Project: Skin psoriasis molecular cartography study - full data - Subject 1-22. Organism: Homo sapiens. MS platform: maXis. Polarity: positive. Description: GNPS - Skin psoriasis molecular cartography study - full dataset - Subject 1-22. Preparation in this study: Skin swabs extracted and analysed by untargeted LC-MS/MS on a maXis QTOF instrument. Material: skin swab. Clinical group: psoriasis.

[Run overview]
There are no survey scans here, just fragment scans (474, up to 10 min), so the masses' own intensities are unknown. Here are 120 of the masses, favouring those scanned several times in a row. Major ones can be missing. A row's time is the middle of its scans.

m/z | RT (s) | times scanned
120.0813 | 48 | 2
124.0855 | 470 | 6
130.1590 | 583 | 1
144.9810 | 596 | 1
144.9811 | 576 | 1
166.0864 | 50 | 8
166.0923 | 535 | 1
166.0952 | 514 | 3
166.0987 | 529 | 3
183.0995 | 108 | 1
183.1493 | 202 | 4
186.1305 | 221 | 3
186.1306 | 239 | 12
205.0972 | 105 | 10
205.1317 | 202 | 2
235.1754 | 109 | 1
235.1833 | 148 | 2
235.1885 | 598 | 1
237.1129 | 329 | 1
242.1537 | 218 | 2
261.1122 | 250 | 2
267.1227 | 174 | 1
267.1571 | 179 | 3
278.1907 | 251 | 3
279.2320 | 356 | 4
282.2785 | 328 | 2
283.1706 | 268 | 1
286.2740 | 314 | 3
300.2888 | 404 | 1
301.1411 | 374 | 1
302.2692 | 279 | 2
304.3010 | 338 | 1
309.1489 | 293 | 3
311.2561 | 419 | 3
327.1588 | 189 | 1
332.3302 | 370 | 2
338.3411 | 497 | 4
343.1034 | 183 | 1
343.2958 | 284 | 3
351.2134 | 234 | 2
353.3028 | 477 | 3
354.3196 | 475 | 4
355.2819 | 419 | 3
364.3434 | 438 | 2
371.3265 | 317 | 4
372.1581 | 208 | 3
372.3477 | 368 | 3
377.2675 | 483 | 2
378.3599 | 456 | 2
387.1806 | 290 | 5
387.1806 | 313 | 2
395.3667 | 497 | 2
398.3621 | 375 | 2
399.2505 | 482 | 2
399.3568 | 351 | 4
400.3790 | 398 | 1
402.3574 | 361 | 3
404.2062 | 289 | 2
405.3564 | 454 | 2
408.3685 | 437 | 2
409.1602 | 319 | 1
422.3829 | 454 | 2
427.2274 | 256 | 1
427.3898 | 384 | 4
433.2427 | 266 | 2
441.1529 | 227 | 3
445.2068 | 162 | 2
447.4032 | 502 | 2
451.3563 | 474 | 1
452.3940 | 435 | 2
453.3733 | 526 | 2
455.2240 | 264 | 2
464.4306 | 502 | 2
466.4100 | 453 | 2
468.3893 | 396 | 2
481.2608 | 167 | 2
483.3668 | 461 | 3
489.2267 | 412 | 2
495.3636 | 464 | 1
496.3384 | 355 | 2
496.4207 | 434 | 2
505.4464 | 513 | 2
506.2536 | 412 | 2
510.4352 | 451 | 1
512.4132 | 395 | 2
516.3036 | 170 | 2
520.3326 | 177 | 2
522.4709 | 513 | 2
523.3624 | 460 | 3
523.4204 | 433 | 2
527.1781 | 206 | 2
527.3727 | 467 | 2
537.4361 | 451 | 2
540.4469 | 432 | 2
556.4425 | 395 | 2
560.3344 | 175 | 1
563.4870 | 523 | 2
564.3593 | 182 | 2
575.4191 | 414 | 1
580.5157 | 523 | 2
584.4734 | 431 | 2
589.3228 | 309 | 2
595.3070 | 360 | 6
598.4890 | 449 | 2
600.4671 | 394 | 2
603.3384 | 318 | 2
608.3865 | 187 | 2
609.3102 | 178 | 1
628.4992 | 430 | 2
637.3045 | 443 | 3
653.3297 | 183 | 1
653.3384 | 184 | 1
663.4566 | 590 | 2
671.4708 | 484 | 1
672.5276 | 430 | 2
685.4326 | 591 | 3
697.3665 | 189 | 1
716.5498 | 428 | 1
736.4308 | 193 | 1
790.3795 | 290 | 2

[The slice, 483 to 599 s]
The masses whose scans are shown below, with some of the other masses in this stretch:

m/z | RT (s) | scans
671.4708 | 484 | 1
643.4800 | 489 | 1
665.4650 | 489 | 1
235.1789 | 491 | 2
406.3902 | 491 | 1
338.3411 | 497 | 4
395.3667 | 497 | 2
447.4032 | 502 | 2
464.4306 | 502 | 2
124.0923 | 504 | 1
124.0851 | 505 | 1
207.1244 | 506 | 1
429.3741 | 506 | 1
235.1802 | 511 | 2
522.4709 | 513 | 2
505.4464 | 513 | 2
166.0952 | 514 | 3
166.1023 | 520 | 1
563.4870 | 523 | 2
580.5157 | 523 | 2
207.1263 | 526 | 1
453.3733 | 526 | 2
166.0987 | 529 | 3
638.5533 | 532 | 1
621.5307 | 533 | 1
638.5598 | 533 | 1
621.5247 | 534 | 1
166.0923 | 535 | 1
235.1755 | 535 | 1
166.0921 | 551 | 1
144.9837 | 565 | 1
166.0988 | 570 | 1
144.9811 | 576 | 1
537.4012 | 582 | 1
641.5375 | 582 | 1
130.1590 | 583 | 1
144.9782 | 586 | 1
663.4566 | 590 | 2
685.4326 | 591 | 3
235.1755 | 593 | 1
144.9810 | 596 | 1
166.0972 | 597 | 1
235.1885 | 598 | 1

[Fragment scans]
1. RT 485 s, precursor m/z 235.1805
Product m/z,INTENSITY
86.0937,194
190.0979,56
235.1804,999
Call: Ion formula probably C14H23N2O+. A better scan would help confirm this.

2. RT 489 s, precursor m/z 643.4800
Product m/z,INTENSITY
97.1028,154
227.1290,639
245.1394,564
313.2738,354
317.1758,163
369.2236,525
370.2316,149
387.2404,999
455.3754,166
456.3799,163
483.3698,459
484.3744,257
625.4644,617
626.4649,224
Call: Ion formula C36H67O9+; adduct and structure open. Estimated probability 0.98.
Peaks:
- 625.4644: C36H65O8+ (loss of H2O)
- 483.3698: C28H51O6+
- 455.3754: C27H51O5+
- 317.1758: C19H25O4+
- 313.2738: C19H37O3+
- 245.1394: C12H21O5+
- 227.1290: C12H19O4+

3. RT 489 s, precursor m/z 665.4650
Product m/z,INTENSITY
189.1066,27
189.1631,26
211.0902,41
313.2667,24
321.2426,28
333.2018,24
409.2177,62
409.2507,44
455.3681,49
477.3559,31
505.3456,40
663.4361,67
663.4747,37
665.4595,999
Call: Ion formula C36H66NaO9+; adduct and structure open. This ion alone may not settle the call. Estimated probability 0.90.
Peaks:
- 665.4595: C36H66NaO9+ precursor
- 505.3456: C28H50NaO6+
- 455.3681: C25H52NaO5+
- 409.2177: C20H34NaO7+
- 333.2018: C18H30NaO4+
- 321.2426: C20H33O3+
- 189.1631: C14H21+

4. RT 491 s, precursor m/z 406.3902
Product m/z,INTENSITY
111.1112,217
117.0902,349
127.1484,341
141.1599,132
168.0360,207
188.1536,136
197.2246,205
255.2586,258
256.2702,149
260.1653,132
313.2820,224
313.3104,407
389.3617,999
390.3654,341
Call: Ion formula C23H52NO4+; adduct and structure open. A better scan would help confirm this.

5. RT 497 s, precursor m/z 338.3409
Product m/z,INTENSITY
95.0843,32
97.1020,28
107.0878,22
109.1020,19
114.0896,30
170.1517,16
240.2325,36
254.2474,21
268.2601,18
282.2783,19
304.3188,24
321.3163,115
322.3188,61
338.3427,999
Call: Probably FA 22:1 amide, C22H43NO, as [M+H]+. Estimated probability 0.75.
Peaks:
- 338.3427: C22H44NO+ precursor
- 321.3163: C22H41O+ (loss of NH3)
- 282.2783: C18H36NO+ (loss of C4H8)
- 254.2474: C16H32NO+ (loss of C6H12)
- 240.2325: C15H30NO+ (loss of C7H14)
- 109.1020: C8H13+
- 97.1020: C7H13+
- 95.0843: C7H11+

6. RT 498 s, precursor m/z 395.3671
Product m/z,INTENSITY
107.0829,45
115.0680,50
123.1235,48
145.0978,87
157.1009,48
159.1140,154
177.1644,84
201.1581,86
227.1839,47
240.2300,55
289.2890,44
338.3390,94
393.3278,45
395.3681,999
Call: Ion formula probably C29H47+. A better scan would help confirm this.

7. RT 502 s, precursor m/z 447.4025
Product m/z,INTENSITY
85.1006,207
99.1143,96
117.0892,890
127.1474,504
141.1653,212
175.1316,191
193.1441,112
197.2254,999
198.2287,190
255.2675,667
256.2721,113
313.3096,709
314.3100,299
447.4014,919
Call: Ion C26H55O5+, likely [M+H]+ of C26H54O5; structure open. Estimated probability 0.76.
Peaks:
- 447.4014: C26H55O5+ precursor
- 313.3096: C20H41O2+
- 255.2675: C17H35O+
- 197.2254: C14H29+
- 193.1441: C9H21O4+
- 175.1316: C9H19O3+
- 127.1474: C9H19+
- 85.1006: C6H13+
Ranked candidates for C26H54O5 [M+H]+:
- CCCCCCCCCCCCCCOCC(C)OCC(C)OCC(C)OCC(C)O (in silico): 15%
- CCCCCCCCCCC(CCC)OC(C)COC(C)COC(C)COC(C)CO: 6%
- other: 79%

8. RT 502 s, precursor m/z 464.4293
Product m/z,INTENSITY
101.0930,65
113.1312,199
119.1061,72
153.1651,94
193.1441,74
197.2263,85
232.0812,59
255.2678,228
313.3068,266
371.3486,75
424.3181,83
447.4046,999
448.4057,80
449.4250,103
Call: Comes out with scan 7, and the two masses fit one molecule, C26H54O5, as [M+H]+ there and [M+NH4]+ here. The ion is then C26H58NO5+.
Peaks:
- 447.4046: C26H55O5+ (loss of NH3)
- 255.2678: C17H35O+
- 197.2263: C14H29+
- 193.1441: C9H21O4+
- 119.1061: C6H15O2+
- 113.1312: C8H17+
Ranked candidates for C26H54O5 [M+NH4]+:
- CCCCCCCCCCCCCCOCC(C)OCC(C)OCC(C)OCC(C)O (in silico): 19%
- other: 81%

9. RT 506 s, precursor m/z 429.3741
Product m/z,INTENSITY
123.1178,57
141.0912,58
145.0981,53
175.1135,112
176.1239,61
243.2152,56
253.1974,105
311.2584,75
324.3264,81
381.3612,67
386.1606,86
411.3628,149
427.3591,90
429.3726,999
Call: Ion formula probably C29H49O2+.

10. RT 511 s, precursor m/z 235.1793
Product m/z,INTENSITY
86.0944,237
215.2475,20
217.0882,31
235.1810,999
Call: Ion C14H23N2O+, likely [M+H]+ of C14H22N2O; structure open.

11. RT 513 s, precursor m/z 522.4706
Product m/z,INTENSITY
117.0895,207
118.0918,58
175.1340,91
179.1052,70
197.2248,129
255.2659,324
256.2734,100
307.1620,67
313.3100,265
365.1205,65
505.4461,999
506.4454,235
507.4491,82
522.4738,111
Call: Ion formula probably C29H64NO6+. This ion alone may not settle the call.

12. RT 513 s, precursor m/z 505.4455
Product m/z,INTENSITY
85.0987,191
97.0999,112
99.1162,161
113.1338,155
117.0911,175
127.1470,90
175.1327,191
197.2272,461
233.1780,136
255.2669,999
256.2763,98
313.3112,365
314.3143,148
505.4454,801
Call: Ion formula probably C29H61O6+. Estimated probability 0.55.
Peaks:
- 505.4454: C29H61O6+ precursor
- 313.3112: C20H41O2+
- 255.2669: C17H35O+
- 197.2272: C14H29+
- 175.1327: C9H19O3+
- 127.1470: C9H19+
- 117.0911: C6H13O2+
- 99.1162: C7H15+
- 97.0999: C7H13+
Ranked candidates for C29H60O6 [M+H]+:
- CCCCCCCCCCCCCCOCC(C)OCC(C)OCC(C)OCC(C)OCC(C)O (in silico): 14%
- other: 86%

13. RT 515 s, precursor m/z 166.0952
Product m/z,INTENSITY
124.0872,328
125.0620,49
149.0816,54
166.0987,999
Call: Ion C8H12N3O+, likely [M+H]+ of C8H11N3O; structure open. Estimated probability 0.84.
Peaks:
- 166.0987: C8H12N3O+ precursor
- 124.0872: C6H10N3+ (loss of C2H2O)

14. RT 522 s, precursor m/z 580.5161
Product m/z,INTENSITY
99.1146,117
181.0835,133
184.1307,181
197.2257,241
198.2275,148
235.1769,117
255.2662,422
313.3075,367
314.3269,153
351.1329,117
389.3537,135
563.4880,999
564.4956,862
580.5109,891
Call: Ion formula C32H70NO7+; adduct and structure open. A better scan would help confirm this.

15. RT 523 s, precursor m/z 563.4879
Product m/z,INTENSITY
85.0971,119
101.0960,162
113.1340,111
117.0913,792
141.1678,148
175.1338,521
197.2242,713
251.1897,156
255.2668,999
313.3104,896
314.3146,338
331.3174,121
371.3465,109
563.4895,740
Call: Ion C32H67O7+, likely [M+H]+ of C32H66O7; structure open. Estimated probability 0.87. Class: Organooxygen compounds. A better scan would help confirm this.
Peaks:
- 563.4895: C32H67O7+ precursor
- 313.3104: C20H41O2+
- 255.2668: C17H35O+
- 175.1338: C9H19O3+
- 117.0913: C6H13O2+
- 101.0960: C6H13O+
Ranked candidates for C32H66O7 [M+H]+:
- CCCCCCCCCCCCCCOCC(C)OCC(C)OCC(C)OCC(C)OCC(C)OCC(C)O (in silico): 15%
- other: 85%

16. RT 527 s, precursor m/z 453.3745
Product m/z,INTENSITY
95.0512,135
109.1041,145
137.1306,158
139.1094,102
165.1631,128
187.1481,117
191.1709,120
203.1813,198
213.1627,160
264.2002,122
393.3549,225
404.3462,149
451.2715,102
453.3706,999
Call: Ion formula C31H49O2+; adduct and structure open. A better scan would help confirm this.

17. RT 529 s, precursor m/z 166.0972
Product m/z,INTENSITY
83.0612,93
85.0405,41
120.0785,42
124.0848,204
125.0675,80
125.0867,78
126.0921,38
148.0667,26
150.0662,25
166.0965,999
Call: Ion formula probably C8H12N3O+. A better scan would help confirm this.

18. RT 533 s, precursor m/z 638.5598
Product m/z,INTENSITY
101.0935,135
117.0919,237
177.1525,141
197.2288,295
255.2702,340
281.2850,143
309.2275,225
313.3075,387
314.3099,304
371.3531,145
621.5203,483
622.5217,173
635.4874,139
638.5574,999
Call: Fragments with one fitting formula: 117.0919 C6H13O2+. No formula scored well. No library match.

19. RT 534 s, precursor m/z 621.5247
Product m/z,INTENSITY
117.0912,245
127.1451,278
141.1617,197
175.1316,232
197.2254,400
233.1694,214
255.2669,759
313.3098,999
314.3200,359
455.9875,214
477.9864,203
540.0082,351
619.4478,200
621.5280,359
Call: Ion formula probably C35H73O8+. A better scan would help confirm this.

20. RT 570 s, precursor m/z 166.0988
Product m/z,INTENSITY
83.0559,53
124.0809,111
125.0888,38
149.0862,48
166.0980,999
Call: Ion formula probably C8H12N3O+. A better scan would help confirm this.

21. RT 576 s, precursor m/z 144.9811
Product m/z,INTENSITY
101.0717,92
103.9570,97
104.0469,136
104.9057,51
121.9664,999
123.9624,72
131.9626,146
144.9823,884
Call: Reads as inorganic or metal-containing ion. Estimated probability 0.80.

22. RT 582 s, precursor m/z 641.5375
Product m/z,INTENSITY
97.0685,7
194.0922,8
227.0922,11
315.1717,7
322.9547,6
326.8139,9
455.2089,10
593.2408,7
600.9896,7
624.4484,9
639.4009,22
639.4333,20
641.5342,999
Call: Ion formula probably C38H73O7+. A better scan would help confirm this.

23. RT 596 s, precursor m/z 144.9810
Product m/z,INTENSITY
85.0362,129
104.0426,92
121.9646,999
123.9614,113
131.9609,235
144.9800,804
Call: Ion formula probably C2H7ClO3P+. Much of the strong signal is not assigned to this ion.

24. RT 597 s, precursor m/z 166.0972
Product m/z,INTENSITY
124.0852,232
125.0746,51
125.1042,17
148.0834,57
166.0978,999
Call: Ion formula probably C8H12N3O+. A better scan would help confirm this.

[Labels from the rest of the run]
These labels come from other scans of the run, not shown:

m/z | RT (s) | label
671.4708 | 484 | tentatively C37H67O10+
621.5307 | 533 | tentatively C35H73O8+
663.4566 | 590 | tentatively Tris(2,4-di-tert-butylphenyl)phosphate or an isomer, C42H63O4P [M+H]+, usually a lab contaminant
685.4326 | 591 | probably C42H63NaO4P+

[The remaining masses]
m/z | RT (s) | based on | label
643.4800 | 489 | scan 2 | C36H67O9+
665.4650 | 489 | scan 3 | probably C36H66NaO9+
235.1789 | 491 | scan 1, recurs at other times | tentatively C14H23N2O+ (perhaps background, or a peak's tail)
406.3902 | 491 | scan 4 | probably C23H52NO4+
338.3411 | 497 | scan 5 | likely FA 22:1 amide, C22H43NO [M+H]+, usually a lab contaminant
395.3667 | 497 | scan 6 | tentatively C29H47+
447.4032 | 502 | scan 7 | probably C26H54O5 [M+H]+
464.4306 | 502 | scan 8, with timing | probably [M+NH4]+ of the molecule that gives 447.4032 (C26H54O5)
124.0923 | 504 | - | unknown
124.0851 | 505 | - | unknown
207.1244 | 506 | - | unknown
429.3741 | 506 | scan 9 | tentatively C29H49O2+
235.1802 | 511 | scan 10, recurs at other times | probably C14H22N2O [M+H]+ (perhaps background, or a peak's tail)
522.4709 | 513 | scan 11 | tentatively C29H64NO6+
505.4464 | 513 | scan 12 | tentatively C29H61O6+
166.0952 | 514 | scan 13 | probably C8H11N3O [M+H]+
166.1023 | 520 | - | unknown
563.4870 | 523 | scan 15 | probably C32H66O7 [M+H]+
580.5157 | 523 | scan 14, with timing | probably [M+NH4]+ of the molecule that gives 563.4870 (C32H66O7)
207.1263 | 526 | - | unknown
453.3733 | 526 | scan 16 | probably C31H49O2+
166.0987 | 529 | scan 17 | tentatively C8H12N3O+
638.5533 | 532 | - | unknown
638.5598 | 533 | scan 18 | unknown
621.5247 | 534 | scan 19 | tentatively C35H73O8+
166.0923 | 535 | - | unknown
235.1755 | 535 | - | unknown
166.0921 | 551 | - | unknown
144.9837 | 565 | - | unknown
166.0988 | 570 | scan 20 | tentatively C8H12N3O+
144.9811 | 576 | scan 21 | probably an inorganic or metal-containing ion
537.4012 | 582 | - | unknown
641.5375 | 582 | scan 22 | tentatively C38H73O7+
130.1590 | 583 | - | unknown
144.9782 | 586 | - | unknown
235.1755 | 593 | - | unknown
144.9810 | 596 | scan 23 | tentatively C2H7ClO3P+ (the spectrum may be mixed)
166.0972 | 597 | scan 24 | tentatively C8H12N3O+
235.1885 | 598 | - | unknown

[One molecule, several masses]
- At 502 s, 2 masses probably come from one molecule, C26H54O5: 447.4032 [M+H]+ and 464.4306 [M+NH4]+.
- At 523 s, 2 masses probably come from one molecule, C32H66O7: 563.4870 [M+H]+ and 580.5157 [M+NH4]+.